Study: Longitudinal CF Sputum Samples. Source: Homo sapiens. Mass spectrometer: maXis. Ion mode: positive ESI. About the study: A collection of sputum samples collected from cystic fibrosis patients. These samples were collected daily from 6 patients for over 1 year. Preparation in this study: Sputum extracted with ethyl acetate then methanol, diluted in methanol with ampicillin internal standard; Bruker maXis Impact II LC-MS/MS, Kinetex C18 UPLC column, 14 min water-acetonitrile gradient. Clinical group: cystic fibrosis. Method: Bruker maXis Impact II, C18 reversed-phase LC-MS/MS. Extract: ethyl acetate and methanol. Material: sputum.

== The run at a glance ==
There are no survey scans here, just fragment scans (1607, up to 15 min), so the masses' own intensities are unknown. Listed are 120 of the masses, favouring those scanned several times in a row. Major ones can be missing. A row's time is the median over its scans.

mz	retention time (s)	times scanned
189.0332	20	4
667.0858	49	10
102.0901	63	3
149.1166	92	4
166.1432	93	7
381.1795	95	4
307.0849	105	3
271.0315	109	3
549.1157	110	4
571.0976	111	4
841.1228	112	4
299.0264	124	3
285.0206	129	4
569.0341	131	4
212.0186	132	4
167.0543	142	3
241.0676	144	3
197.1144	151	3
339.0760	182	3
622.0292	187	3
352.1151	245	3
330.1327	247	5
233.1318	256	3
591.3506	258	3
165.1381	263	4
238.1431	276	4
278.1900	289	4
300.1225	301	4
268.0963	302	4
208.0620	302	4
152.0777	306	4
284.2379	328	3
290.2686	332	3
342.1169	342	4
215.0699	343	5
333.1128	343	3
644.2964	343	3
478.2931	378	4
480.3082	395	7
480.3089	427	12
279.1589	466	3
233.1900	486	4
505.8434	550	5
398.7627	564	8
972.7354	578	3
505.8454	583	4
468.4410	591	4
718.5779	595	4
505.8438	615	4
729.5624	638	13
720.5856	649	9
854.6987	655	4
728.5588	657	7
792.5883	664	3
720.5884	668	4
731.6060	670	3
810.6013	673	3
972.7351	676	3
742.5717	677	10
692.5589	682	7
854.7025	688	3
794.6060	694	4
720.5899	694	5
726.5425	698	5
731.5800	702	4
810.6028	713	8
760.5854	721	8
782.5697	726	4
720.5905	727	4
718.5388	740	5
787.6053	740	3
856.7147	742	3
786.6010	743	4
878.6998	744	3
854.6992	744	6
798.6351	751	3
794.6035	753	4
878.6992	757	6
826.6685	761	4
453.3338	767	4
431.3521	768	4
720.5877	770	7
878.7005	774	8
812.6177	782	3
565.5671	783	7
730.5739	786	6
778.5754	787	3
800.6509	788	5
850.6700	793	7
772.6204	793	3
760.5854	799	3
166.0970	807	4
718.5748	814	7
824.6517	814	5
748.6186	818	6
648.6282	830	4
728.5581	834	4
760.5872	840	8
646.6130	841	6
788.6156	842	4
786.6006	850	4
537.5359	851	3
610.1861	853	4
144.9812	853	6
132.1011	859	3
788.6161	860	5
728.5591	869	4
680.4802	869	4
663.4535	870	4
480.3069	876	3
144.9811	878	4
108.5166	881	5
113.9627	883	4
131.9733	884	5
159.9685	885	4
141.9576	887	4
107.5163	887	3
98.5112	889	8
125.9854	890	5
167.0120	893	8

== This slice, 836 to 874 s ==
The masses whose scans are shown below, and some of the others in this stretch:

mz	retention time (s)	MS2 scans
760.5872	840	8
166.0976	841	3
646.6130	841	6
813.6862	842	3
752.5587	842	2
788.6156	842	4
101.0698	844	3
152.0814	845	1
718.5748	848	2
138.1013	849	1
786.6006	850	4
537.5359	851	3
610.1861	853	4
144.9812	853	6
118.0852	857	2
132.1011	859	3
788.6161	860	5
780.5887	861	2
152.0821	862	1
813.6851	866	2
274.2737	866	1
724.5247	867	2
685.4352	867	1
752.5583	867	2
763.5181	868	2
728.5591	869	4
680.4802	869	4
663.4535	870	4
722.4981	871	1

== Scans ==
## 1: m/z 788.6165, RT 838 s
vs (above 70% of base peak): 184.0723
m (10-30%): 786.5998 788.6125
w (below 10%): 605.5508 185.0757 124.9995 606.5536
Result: PC 36:1, C44H86NO8P, [M+H]+; phosphatidylcholine by its class-specific fragments.
Peaks:
- 605.5508 = C39H73O4+
- 788.6125 = C44H87NO8P+ precursor

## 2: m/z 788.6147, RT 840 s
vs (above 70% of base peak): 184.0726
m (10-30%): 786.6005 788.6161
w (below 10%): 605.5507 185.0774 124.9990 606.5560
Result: Lipid: PC 36:1 (C44H86NO8P, [M+H]+). Only the total of carbons and double bonds is known.
Peaks:
- 605.5507 = C39H73O4+
- 788.6161 = C44H87NO8P+ precursor

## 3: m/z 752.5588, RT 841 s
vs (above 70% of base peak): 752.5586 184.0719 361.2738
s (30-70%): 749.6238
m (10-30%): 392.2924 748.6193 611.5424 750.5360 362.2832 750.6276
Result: The ion is C43H79NO7P+. Estimated probability 0.99. Class: Glycerophospholipids.
Peaks:
- 361.2738 = C23H37O3+
- 611.5424 = C41H71O3+
- 752.5586 = C43H79NO7P+ precursor

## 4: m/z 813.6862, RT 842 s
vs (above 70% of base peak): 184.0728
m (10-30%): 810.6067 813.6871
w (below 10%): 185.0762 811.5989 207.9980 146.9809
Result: Ion C47H94N2O6P+, likely [M+H]+ of C47H93N2O6P; structure open. Estimated probability 0.93. Class: Sphingolipids.

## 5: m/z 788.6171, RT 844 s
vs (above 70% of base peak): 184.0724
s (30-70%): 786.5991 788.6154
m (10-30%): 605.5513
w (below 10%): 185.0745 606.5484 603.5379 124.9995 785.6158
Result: [M+H]+ of PC 36:1, C44H86NO8P (rule-based lipid annotation). Sum composition; the individual chains are not resolved.
Peaks:
- 605.5513 = C39H73O4+
- 788.6154 = C44H87NO8P+ precursor

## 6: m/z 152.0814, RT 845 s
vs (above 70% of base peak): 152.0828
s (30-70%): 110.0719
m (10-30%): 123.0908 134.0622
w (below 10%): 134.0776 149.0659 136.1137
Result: Ion formula probably C7H10N3O+.

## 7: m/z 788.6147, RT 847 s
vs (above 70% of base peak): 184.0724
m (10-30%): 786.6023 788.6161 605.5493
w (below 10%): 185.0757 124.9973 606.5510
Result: PC 36:1, C44H86NO8P, [M+H]+; phosphatidylcholine by its class-specific fragments. Only the total of carbons and double bonds is known.
Peaks:
- 605.5493 = C39H73O4+
- 788.6161 = C44H87NO8P+ precursor

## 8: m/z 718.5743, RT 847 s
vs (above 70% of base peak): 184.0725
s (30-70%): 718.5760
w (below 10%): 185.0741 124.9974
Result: Lipid: PC O-32:1 (C40H80NO7P, [M+H]+).

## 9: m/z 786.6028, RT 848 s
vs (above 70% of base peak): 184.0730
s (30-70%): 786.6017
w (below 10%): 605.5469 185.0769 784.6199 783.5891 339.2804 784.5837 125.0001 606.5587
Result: Fragments are those of a phosphatidylcholine. Mass fits PC 36:2, C44H84NO8P, as [M+H]+. Only the total of carbons and double bonds is known.
Peaks:
- 605.5469 = C39H73O4+
- 786.6017 = C44H85NO8P+ precursor

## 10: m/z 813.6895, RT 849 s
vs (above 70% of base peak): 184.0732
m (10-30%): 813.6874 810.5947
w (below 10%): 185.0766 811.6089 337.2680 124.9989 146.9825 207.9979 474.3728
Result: Ion C47H94N2O6P+, likely [M+H]+ of C47H93N2O6P; structure open. Estimated probability 0.92. Class: Sphingolipids.

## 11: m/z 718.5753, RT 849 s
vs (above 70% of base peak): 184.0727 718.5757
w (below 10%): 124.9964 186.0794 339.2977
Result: Lipid: PC O-32:1 (C40H80NO7P, [M+H]+). Sum composition; the individual chains are not resolved.

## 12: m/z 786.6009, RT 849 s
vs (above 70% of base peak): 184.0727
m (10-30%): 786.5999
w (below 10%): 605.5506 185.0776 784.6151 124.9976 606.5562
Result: [M+H]+ of PC 36:2, C44H84NO8P (rule-based lipid annotation).
Peaks:
- 605.5506 = C39H73O4+
- 786.5999 = C44H85NO8P+ precursor

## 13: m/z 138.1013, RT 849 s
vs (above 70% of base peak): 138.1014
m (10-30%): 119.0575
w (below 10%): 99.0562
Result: Ion formula probably C7H12N3+. A better scan would help confirm this.

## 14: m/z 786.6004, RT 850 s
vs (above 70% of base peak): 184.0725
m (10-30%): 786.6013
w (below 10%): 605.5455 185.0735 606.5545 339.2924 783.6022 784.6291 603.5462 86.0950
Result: PC 36:2, C44H84NO8P, [M+H]+; phosphatidylcholine by its class-specific fragments.

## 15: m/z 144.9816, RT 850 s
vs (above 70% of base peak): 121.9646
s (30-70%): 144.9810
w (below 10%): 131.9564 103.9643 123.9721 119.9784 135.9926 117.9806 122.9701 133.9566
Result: Reads as inorganic or metal-containing ion. Estimated probability 0.80.

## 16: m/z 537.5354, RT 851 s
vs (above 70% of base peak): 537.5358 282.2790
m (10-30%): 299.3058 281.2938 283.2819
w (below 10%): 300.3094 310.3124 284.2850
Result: Tentatively N-[2-(hexadecanoylamino)ethyl]hexadecanamide, CCCCCCCCCCCCCCCC(=O)NCCNC(=O)CCCCCCCCCCCCCCC or a related isomer (C34H68N2O2, [M+H]+). Estimated probability 0.51. Class: Fatty Acyls.
Peaks:
- 281.2938 = C18H37N2+
- 282.2790 = C18H36NO+
- 299.3058 = C18H39N2O+
- 537.5358 = C34H69N2O2+ precursor
Structure candidates for C34H68N2O2 [M+H]+, most likely first:
- N-[2-(hexadecanoylamino)ethyl]hexadecanamide, CCCCCCCCCCCCCCCC(=O)NCCNC(=O)CCCCCCCCCCCCCCC 0.40
- something else 0.60

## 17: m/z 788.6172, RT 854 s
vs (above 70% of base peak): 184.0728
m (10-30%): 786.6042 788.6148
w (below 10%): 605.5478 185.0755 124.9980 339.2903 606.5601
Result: Lipid: PC 36:1 (C44H86NO8P, [M+H]+). Only the total of carbons and double bonds is known.
Peaks:
- 605.5478 = C39H73O4+
- 788.6148 = C44H87NO8P+ precursor

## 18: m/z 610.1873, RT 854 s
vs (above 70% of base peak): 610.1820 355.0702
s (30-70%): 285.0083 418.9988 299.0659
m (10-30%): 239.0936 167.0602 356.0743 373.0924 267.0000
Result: Reads as siloxane background ion. A better scan would help confirm this. Estimated probability 0.93.

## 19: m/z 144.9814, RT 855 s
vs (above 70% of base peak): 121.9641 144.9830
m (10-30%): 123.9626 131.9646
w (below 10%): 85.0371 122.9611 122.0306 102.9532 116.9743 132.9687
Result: Reads as inorganic or metal-containing ion. Estimated probability 0.80.

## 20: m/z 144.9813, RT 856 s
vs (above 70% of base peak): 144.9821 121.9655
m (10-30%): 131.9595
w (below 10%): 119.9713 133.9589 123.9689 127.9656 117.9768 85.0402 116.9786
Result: Reads as inorganic or metal-containing ion. Estimated probability 0.80.

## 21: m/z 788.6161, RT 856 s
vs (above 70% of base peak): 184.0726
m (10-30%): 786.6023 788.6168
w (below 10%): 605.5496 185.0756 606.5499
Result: Lipid: PC 36:1 (C44H86NO8P, [M+H]+).
Peaks:
- 605.5496 = C39H73O4+
- 788.6168 = C44H87NO8P+ precursor

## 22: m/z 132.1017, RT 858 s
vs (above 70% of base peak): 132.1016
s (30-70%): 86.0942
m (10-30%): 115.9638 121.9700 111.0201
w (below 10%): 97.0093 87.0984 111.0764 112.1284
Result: The ion is C6H14NO2+. A better scan would help confirm this.

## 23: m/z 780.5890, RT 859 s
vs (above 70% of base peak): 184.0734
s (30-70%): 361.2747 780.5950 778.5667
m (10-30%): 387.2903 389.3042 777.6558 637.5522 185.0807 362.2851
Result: Ion formula probably C45H83NO7P+. Estimated probability 0.75.
Peaks:
- 185.0807 = C9H13O4+
- 361.2747 = C23H37O3+
- 362.2851 = C26H36N+
- 387.2903 = C25H39O3+
- 389.3042 = C25H41O3+
- 780.5950 = C45H83NO7P+ precursor

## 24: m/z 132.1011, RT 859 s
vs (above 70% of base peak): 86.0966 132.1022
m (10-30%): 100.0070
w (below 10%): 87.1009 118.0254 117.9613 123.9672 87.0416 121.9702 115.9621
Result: Ion C6H14NO2+, likely [M+H]+ of C6H13NO2; structure open. A better scan would help confirm this. Estimated probability 0.87.
Peaks:
- 86.0966 = C5H12N+ (CH2O2 lost)
- 132.1022 = C6H14NO2+ precursor
Structure candidates for C6H13NO2 [M+H]+, most likely first:
- Leucine, CC(C)CC(N)C(=O)O 0.33
- something else 0.67

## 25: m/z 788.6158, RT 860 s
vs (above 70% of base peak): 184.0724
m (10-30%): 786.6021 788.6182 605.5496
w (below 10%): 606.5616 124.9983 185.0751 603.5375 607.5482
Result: phosphatidylcholine; PC 36:1; C44H86NO8P; [M+H]+. Only the total of carbons and double bonds is known.
Peaks:
- 605.5496 = C39H73O4+
- 788.6182 = C44H87NO8P+ precursor

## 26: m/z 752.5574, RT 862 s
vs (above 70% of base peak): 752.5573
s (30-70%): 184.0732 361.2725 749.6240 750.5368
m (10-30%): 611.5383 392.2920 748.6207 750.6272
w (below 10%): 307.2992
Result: The ion is C43H79NO7P+. Estimated probability 0.90. Class: Glycerophospholipids.
Peaks:
- 307.2992 = C21H39O+
- 361.2725 = C23H37O3+
- 611.5383 = C41H71O3+
- 752.5573 = C43H79NO7P+ precursor

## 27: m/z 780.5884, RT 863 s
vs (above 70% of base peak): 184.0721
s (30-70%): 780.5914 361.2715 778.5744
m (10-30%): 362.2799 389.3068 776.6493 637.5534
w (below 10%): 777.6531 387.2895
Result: Ion formula probably C45H83NO7P+. Estimated probability 0.75. Class: Glycerophospholipids.
Peaks:
- 361.2715 = C23H37O3+
- 387.2895 = C25H39O3+
- 780.5914 = C45H83NO7P+ precursor

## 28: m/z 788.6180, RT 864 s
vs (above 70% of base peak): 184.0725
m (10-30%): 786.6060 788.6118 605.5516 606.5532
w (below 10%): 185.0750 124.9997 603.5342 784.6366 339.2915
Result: Lipid: PC 36:1 (C44H86NO8P, [M+H]+). Only the total of carbons and double bonds is known.
Peaks:
- 124.9997 = C2H6O4P+
- 605.5516 = C39H73O4+
- 606.5532 = C35H77NO4P+
- 788.6118 = C44H87NO8P+ precursor

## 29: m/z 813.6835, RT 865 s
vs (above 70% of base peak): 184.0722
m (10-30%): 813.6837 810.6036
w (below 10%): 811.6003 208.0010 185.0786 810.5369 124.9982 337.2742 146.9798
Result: Ion C47H94N2O6P+, likely [M+H]+ of C47H93N2O6P; structure open. Estimated probability 0.92. Class: Sphingolipids.

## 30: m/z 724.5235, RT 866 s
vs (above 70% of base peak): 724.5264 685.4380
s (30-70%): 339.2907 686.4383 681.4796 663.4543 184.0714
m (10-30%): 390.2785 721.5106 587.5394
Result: Ion formula probably C39H76NNaO7P+. Estimated probability 0.87. Class: Glycerophospholipids. Another ion of the same compound would help confirm this.
Peaks:
- 587.5394 = C37H72NaO3+
- 681.4796 = C37H71NaO7P+ (C2H5N lost)
- 724.5264 = C39H76NNaO7P+ precursor

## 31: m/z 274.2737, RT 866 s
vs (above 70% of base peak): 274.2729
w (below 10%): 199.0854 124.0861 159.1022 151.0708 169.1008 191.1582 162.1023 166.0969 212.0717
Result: Ion formula probably C16H36NO2+. A better scan would help confirm this.

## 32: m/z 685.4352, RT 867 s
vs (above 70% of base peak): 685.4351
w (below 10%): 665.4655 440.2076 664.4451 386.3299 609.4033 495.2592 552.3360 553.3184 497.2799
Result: Ion formula probably C42H63NaO4P+. Another ion of the same compound would help confirm this.

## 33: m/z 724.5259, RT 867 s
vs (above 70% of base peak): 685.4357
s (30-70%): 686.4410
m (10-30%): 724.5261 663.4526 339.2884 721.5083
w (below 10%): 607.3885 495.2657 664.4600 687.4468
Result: Ion formula probably C39H76NNaO7P+. Some main peaks are unassigned, so the spectrum may be mixed.

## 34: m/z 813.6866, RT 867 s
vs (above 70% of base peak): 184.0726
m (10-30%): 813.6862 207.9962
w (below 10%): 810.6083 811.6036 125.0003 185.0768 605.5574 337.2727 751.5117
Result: sphingomyelin; SM 42:2;O2; C47H93N2O6P; [M+H]+.
Peaks:
- 125.0003 = C2H6O4P+
- 813.6862 = C47H94N2O6P+ precursor

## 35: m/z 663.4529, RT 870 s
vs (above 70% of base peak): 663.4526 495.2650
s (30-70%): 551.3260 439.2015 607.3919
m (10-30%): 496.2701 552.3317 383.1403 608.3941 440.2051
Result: Level 2: Tris(2,4-di-tert-butylphenyl)phosphate | C42H63O4P | [M+H]+ | CC(C)(C)c1ccc(OP(=O)(Oc2ccc(C(C)(C)C)cc2C(C)(C)C)Oc2ccc(C(C)(C)C)cc2C(C)(C)C)c(C(C)(C)C)c1. Compound class: Organic phosphoric acids and derivatives.
Peaks:
- 383.1403 = C22H24O4P+
- 439.2015 = C26H32O4P+
- 495.2650 = C30H40O4P+
- 551.3260 = C34H48O4P+
- 607.3919 = C38H56O4P+ (C4H8 lost)
- 663.4526 = C42H64O4P+ precursor

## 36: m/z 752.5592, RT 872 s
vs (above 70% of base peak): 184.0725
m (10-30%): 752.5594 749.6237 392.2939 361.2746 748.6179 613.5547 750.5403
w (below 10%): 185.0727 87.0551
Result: The ion is C43H79NO7P+. Estimated probability 0.93.
Peaks:
- 361.2746 = C23H37O3+
- 613.5547 = C41H73O3+
- 752.5594 = C43H79NO7P+ precursor

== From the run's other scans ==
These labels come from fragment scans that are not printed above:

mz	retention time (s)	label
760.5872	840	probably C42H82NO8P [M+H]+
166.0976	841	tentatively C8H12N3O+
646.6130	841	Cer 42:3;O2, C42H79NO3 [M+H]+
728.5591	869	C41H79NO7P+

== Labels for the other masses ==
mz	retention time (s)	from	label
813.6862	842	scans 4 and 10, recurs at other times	probably C47H93N2O6P [M+H]+ (perhaps background, or a peak's tail)
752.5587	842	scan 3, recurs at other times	C43H79NO7P+ (perhaps background, or a peak's tail)
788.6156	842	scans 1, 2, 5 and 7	PC 36:1, C44H86NO8P [M+H]+
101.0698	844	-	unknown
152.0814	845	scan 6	tentatively C7H10N3O+
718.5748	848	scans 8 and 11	PC O-32:1, C40H80NO7P [M+H]+
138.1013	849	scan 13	tentatively C7H12N3+
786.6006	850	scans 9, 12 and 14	PC 36:2, C44H84NO8P [M+H]+
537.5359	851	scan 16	tentatively N-[2-(hexadecanoylamino)ethyl]hexadecanamide or an isomer, C34H68N2O2 [M+H]+, usually a lab contaminant
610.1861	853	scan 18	probably a siloxane background ion
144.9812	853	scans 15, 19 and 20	probably an inorganic or metal-containing ion
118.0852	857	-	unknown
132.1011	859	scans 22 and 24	probably C6H13NO2 [M+H]+
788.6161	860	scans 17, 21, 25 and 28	PC 36:1, C44H86NO8P [M+H]+
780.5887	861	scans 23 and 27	tentatively C45H83NO7P+
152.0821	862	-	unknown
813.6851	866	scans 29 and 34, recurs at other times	SM 42:2;O2, C47H93N2O6P [M+H]+ (perhaps background, or a peak's tail)
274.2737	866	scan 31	tentatively C16H36NO2+
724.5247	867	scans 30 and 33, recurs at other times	tentatively C39H76NNaO7P+ (perhaps background, or a peak's tail)
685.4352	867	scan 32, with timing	probably [M+Na]+ of the molecule that gives 663.4535 (putatively Tris(2,4-di-tert-butylphenyl)phosphate), usually a lab contaminant
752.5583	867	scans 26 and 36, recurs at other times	C43H79NO7P+ (perhaps background, or a peak's tail)
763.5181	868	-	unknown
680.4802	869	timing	probably [M+NH4]+ of the molecule that gives 663.4535 (putatively Tris(2,4-di-tert-butylphenyl)phosphate), usually a lab contaminant
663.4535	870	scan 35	putatively Tris(2,4-di-tert-butylphenyl)phosphate, C42H63O4P [M+H]+, usually a lab contaminant
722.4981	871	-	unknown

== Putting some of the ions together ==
- At 870 s, 3 masses probably come from one molecule, putatively Tris(2,4-di-tert-butylphenyl)phosphate (C42H63O4P), usually a lab contaminant: 663.4535 [M+H]+, 685.4352 [M+Na]+ and 680.4802 [M+NH4]+.